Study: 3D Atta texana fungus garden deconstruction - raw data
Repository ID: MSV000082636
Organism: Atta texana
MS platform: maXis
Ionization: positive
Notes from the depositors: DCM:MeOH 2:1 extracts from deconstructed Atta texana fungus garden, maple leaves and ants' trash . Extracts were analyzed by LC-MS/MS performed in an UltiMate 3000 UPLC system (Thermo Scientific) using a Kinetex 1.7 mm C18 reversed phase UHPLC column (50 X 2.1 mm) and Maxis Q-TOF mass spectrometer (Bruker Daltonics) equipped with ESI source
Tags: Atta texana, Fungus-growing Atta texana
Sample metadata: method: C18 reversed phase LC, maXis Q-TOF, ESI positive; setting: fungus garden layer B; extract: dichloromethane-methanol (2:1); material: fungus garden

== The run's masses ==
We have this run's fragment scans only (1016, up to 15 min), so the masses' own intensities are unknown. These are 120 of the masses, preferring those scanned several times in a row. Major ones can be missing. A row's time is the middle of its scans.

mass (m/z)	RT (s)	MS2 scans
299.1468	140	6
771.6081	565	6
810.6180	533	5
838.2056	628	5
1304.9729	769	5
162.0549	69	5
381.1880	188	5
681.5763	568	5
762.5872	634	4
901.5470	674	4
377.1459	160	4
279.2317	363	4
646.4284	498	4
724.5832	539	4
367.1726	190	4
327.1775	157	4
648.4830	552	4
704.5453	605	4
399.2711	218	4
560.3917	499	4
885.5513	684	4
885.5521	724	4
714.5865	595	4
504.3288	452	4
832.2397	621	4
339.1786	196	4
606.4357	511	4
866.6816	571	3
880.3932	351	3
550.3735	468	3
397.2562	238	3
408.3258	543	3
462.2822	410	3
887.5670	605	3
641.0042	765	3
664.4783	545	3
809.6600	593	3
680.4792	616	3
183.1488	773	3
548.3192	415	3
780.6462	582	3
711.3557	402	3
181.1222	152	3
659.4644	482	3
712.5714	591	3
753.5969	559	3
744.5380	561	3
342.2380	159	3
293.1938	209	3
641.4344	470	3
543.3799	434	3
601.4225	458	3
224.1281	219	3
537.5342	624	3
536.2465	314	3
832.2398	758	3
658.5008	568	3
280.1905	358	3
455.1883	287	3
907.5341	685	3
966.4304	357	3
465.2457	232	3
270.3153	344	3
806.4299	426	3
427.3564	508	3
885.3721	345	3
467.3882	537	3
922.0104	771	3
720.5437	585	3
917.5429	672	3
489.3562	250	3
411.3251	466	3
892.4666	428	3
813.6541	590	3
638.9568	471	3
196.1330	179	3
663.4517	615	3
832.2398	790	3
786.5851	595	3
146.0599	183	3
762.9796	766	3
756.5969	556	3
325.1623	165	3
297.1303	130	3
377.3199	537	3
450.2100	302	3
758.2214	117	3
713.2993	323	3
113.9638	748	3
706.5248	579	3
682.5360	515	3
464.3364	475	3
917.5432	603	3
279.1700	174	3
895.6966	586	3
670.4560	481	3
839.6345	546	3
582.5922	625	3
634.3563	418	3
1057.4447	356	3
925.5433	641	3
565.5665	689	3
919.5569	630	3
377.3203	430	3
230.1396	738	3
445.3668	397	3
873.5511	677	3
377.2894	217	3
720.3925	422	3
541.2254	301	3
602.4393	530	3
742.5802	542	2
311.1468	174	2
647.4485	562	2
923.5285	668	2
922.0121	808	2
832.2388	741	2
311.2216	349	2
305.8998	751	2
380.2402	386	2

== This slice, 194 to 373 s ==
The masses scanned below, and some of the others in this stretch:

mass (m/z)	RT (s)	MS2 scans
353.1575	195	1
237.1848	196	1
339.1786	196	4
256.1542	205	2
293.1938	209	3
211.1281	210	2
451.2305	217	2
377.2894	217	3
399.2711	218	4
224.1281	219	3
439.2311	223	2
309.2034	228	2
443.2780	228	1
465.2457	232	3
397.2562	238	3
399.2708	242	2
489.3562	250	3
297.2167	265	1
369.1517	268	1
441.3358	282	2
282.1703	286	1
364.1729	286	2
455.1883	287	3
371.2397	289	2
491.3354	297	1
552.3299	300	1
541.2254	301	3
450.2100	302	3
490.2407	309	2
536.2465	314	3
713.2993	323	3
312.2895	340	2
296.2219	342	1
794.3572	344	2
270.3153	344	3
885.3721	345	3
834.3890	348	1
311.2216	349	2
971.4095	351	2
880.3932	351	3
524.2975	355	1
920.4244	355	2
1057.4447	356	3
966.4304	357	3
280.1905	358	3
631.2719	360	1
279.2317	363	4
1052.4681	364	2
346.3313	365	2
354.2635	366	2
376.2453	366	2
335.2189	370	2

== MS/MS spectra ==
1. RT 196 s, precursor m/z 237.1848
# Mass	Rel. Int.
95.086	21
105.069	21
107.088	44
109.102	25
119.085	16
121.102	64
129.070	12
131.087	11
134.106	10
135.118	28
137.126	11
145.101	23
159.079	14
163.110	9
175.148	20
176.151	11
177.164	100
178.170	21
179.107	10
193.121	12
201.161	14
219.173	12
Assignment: C15H25O2+; most likely C15H24O2 as [M+H]+. No structure assigned.
Assigned peaks: 95.086 = C7H11+ loss of C8H14O2 | 105.069 = C8H9+ loss of C7H16O2 | 109.102 = C8H13+ loss of C7H12O2 | 119.085 = C9H11+ loss of C6H14O2 | 121.102 = C9H13+ loss of C6H12O2 | 129.070 = C10H9+ | 135.118 = C10H15+ loss of C5H10O2 | 175.148 = C13H19+ loss of C2H6O2 | 177.164 = C13H21+ loss of C2H4O2 | 179.107 = C11H15O2+ loss of C4H10 | 193.121 = C12H17O2+ loss of C3H8 | 219.173 = C15H23O+ loss of H2O

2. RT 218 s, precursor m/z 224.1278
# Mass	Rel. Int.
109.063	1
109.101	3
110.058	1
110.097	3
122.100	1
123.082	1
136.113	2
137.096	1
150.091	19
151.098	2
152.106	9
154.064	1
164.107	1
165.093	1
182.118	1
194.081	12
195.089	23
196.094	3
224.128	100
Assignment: Ion formula probably C12H18NO3+.
Assigned peaks: 109.101 = C8H13+ loss of C4H5NO3 | 110.097 = C7H12N+ loss of C5H6O3 | 136.113 = C9H14N+ loss of C3H4O3 | 137.096 = C9H13O+ loss of C3H5NO2 | 150.091 = C9H12NO+ loss of C3H6O2 | 152.106 = C9H14NO+ loss of C3H4O2 | 154.064 = C11H8N+ | 164.107 = C10H14NO+ loss of C2H4O2 | 194.081 = C10H12NO3+ loss of C2H6 | 195.089 = C10H13NO3+• | 224.128 = C12H18NO3+ (precursor)

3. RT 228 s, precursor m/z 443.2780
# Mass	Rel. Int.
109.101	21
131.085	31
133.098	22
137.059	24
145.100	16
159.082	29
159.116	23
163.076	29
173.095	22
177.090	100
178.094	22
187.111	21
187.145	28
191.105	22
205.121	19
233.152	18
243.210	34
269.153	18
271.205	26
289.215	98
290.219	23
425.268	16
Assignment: Ion formula C27H39O5+; adduct and structure open.
Assigned peaks: 109.101 = C8H13+ | 131.085 = C10H11+ | 137.059 = C8H9O2+ | 145.100 = C11H13+ | 159.116 = C12H15+ | 163.076 = C10H11O2+ | 173.095 = C12H13O+ | 177.090 = C11H13O2+ | 187.111 = C13H15O+ | 233.152 = C15H21O2+ | 243.210 = C18H27+ | 269.153 = C18H21O2+ loss of C9H18O3 | 271.205 = C19H27O+ loss of C8H12O4 | 289.215 = C19H29O2+ loss of C8H10O3 | 425.268 = C27H37O4+ loss of H2O

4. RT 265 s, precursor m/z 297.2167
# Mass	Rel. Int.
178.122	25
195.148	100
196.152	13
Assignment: C16H29N2O3+; most likely C16H28N2O3 as [M+H]+. No structure assigned.
Assigned peaks: 178.122 = C11H16NO+ loss of C5H13NO2 | 195.148 = C11H19N2O+ loss of C5H10O2

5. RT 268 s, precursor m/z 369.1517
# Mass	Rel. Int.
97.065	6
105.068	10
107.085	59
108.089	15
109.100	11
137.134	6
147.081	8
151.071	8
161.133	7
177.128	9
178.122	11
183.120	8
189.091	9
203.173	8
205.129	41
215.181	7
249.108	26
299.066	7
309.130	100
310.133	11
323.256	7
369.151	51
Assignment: Ion formula probably C16H26NaO8+.
Assigned peaks: 97.065 = C6H9O+ | 107.085 = C8H11+ | 109.100 = C8H13+ | 147.081 = C10H11O+ | 161.133 = C12H17+ | 177.128 = C12H17O+ loss of C4H9NaO7 | 189.091 = C12H13O2+ | 309.130 = C14H22NaO6+ loss of C2H4O2 | 369.151 = C16H26NaO8+ (precursor)

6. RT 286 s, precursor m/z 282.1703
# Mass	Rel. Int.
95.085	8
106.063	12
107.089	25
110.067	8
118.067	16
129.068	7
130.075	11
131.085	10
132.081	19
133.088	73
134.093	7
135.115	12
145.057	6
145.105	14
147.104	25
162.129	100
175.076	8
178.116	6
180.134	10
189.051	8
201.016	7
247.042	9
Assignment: Ion formula probably C15H24NO4+.

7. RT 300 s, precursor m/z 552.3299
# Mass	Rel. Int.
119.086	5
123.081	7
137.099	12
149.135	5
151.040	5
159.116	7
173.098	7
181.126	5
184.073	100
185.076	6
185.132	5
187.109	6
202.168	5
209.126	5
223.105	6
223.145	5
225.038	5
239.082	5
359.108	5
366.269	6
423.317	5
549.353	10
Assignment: Ion formula probably C26H51NO9P+.
Assigned peaks: 119.086 = C9H11+ | 123.081 = C8H11O+ | 151.040 = C8H7O3+ | 159.116 = C12H15+ | 184.073 = C5H15NO4P+ | 185.132 = C14H17+ | 223.145 = C10H24O3P+ | 239.082 = C12H16O3P+

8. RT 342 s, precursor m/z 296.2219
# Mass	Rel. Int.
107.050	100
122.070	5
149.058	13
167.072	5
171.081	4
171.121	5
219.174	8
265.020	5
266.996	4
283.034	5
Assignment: Ion formula C17H30NO3+; adduct and structure open.
Assigned peaks: 107.050 = C7H7O+ loss of C10H23NO2 | 219.174 = C15H23O+ loss of C2H7NO2

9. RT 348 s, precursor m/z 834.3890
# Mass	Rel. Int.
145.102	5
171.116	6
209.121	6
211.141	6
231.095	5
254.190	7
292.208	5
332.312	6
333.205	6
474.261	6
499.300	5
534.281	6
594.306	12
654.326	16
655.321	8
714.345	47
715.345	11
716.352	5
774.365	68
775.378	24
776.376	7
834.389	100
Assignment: Losses from the precursor: C6H12O6 to 654.326. By mass alone: 171.116 C13H15+. No formula scored well. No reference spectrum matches.

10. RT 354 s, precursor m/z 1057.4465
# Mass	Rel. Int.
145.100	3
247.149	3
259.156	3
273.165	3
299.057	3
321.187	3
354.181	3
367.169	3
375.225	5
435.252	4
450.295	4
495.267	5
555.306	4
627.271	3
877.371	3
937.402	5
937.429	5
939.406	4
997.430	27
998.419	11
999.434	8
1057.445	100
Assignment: Ion formula probably C48H74NaO24+. This scan alone may not settle the call.
Assigned peaks: 247.149 = C19H19+ | 273.165 = C21H21+ | 299.057 = C7H16NaO11+ | 367.169 = C26H23O2+ | 627.271 = C23H47O19+ | 997.430 = C48H69O22+ | 1057.445 = C48H74NaO24+ (precursor)

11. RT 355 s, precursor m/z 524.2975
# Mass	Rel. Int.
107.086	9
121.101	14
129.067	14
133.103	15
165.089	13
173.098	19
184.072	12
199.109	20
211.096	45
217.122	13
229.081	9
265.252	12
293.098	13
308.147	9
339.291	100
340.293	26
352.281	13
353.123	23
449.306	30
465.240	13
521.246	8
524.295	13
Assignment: By mass alone: 121.101 C9H13+, 107.086 C8H11+. No formula scored well. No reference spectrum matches.

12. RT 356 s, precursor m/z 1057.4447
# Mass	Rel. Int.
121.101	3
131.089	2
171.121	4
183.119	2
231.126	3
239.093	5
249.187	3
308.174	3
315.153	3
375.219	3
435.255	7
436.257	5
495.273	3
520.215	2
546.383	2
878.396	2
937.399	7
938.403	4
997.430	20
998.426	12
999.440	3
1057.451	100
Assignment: Ion formula probably C48H74NaO24+. This scan alone may not settle the call.
Assigned peaks: 121.101 = C9H13+ | 308.174 = C19H25NaO2+• | 435.255 = C19H40NaO9+ | 436.257 = C26H37NaO4+• | 937.399 = C44H66NaO20+ loss of C4H8O4 | 938.403 = C42H66O23+• | 997.430 = C48H69O22+ | 1057.451 = C48H74NaO24+ (precursor)

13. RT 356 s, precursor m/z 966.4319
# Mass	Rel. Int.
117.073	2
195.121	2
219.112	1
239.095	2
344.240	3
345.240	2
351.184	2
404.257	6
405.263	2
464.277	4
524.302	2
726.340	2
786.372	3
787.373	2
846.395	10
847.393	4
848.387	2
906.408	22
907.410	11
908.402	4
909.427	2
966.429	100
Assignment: Losses from the precursor: C2H4O2 to 906.408, C6H12O6 to 786.372. No formula scored well. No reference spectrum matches.

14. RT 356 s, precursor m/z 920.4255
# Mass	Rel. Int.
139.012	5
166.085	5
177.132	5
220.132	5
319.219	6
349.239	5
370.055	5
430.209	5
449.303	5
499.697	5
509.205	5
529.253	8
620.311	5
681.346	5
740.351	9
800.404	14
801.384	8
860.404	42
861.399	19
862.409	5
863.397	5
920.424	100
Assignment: Losses from the precursor: C2H4O2 to 860.404. No formula scored well. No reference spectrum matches.

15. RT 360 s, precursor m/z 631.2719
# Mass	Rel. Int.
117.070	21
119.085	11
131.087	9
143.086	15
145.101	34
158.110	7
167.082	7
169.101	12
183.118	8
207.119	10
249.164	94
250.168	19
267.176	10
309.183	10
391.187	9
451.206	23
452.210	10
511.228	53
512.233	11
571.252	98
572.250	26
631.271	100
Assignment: C31H44NaO12+; most likely C31H44O12 as [M+Na]+. No structure assigned.
Assigned peaks: 117.070 = C9H9+ | 119.085 = C9H11+ | 143.086 = C11H11+ | 145.101 = C11H13+ | 169.101 = C13H13+ | 249.164 = C19H21+ | 309.183 = C19H26NaO2+ | 391.187 = C23H28NaO4+ | 511.228 = C27H36NaO8+ loss of C4H8O4 | 571.252 = C29H40NaO10+ loss of C2H4O2 | 631.271 = C31H44NaO12+ (precursor)

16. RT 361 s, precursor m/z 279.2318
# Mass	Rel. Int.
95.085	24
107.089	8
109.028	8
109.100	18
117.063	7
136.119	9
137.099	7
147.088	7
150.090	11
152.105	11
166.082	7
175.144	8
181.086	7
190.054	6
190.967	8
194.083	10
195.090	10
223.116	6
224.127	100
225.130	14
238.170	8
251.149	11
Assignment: Ion formula C18H31O2+; adduct and structure open. Some main peaks are unassigned, so the spectrum may be mixed.

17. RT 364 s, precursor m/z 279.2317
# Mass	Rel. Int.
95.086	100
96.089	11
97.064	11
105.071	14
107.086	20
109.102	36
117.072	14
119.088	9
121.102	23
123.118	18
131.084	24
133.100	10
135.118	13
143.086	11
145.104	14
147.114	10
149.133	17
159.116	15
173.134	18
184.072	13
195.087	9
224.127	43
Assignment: Ion formula C18H31O2+; adduct and structure open. This scan alone may not settle the call.
Assigned peaks: 95.086 = C7H11+ loss of C11H20O2 | 97.064 = C6H9O+ loss of C12H22O | 105.071 = C8H9+ loss of C10H22O2 | 107.086 = C8H11+ loss of C10H20O2 | 109.102 = C8H13+ loss of C10H18O2 | 131.084 = C10H11+ | 143.086 = C11H11+ | 149.133 = C11H17+ loss of C7H14O2

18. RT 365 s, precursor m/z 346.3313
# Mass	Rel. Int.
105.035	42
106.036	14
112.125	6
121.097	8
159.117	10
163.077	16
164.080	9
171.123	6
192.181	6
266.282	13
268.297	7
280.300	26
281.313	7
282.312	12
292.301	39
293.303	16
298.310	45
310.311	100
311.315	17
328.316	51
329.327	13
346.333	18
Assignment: Ion formula C20H44NO3+; adduct and structure open. This scan alone may not settle the call.
Assigned peaks: 280.300 = C19H38N+ | 292.301 = C20H38N+ loss of 3 H2O | 298.310 = C19H40NO+ loss of CH4O2 | 310.311 = C20H40NO+ loss of 2 H2O | 346.333 = C20H44NO3+ (precursor)

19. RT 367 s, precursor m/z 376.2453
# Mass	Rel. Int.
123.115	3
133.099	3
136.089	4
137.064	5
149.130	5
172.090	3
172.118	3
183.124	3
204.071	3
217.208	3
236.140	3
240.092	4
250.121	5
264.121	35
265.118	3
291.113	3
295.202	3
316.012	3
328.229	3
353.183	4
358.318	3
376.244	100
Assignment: Ion formula C20H35NNaO4+; adduct and structure open. This ion alone may not settle the call.
Assigned peaks: 136.089 = C9H12O+• | 264.121 = C12H19NNaO4+ loss of C8H16 | 376.244 = C20H35NNaO4+ (precursor)

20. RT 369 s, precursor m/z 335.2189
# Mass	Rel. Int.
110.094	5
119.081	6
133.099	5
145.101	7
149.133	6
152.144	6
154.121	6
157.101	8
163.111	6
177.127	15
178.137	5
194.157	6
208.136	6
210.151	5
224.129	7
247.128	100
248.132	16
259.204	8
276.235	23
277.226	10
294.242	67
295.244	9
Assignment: Ion formula C18H32NaO4+; adduct and structure open.

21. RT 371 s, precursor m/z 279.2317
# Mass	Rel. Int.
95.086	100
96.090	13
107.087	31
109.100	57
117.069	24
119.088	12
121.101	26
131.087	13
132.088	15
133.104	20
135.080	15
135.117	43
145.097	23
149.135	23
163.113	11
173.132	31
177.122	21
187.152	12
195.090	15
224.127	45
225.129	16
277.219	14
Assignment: Ion formula C18H31O2+; adduct and structure open. This scan alone may not settle the call.

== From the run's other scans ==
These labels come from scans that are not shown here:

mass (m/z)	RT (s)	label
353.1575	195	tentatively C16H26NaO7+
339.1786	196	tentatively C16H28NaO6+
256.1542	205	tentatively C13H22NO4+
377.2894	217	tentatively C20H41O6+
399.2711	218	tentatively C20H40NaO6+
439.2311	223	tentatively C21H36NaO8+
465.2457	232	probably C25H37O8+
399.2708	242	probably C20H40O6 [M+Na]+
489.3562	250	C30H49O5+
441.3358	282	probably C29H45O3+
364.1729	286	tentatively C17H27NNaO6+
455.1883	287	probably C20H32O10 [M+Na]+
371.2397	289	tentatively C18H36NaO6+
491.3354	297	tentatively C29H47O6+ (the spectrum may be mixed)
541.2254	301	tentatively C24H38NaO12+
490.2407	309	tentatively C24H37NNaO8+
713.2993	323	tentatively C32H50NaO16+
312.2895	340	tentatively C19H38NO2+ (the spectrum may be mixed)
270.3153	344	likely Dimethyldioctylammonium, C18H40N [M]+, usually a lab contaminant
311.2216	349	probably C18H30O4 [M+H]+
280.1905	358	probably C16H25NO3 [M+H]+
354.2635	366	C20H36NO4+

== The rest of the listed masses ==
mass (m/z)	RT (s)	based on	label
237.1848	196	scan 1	probably C15H24O2 [M+H]+
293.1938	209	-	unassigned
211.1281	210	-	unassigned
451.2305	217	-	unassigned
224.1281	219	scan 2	tentatively C12H18NO3+
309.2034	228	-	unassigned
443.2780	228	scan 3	C27H39O5+
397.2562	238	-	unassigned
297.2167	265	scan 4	probably C16H28N2O3 [M+H]+
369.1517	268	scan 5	tentatively C16H26NaO8+
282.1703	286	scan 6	tentatively C15H24NO4+
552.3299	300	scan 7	tentatively C26H51NO9P+
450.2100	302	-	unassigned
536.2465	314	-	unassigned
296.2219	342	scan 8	C17H30NO3+
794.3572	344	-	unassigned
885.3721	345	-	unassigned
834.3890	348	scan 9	unassigned
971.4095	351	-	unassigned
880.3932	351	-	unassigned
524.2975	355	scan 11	unassigned
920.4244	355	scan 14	unassigned
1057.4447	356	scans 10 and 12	tentatively C48H74NaO24+
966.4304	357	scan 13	unassigned
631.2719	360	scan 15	probably C31H44O12 [M+Na]+
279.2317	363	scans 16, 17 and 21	probably C18H31O2+ (the spectrum may be mixed)
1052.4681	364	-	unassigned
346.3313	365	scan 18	probably C20H44NO3+
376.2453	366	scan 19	probably C20H35NNaO4+
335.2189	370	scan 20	probably C18H32NaO4+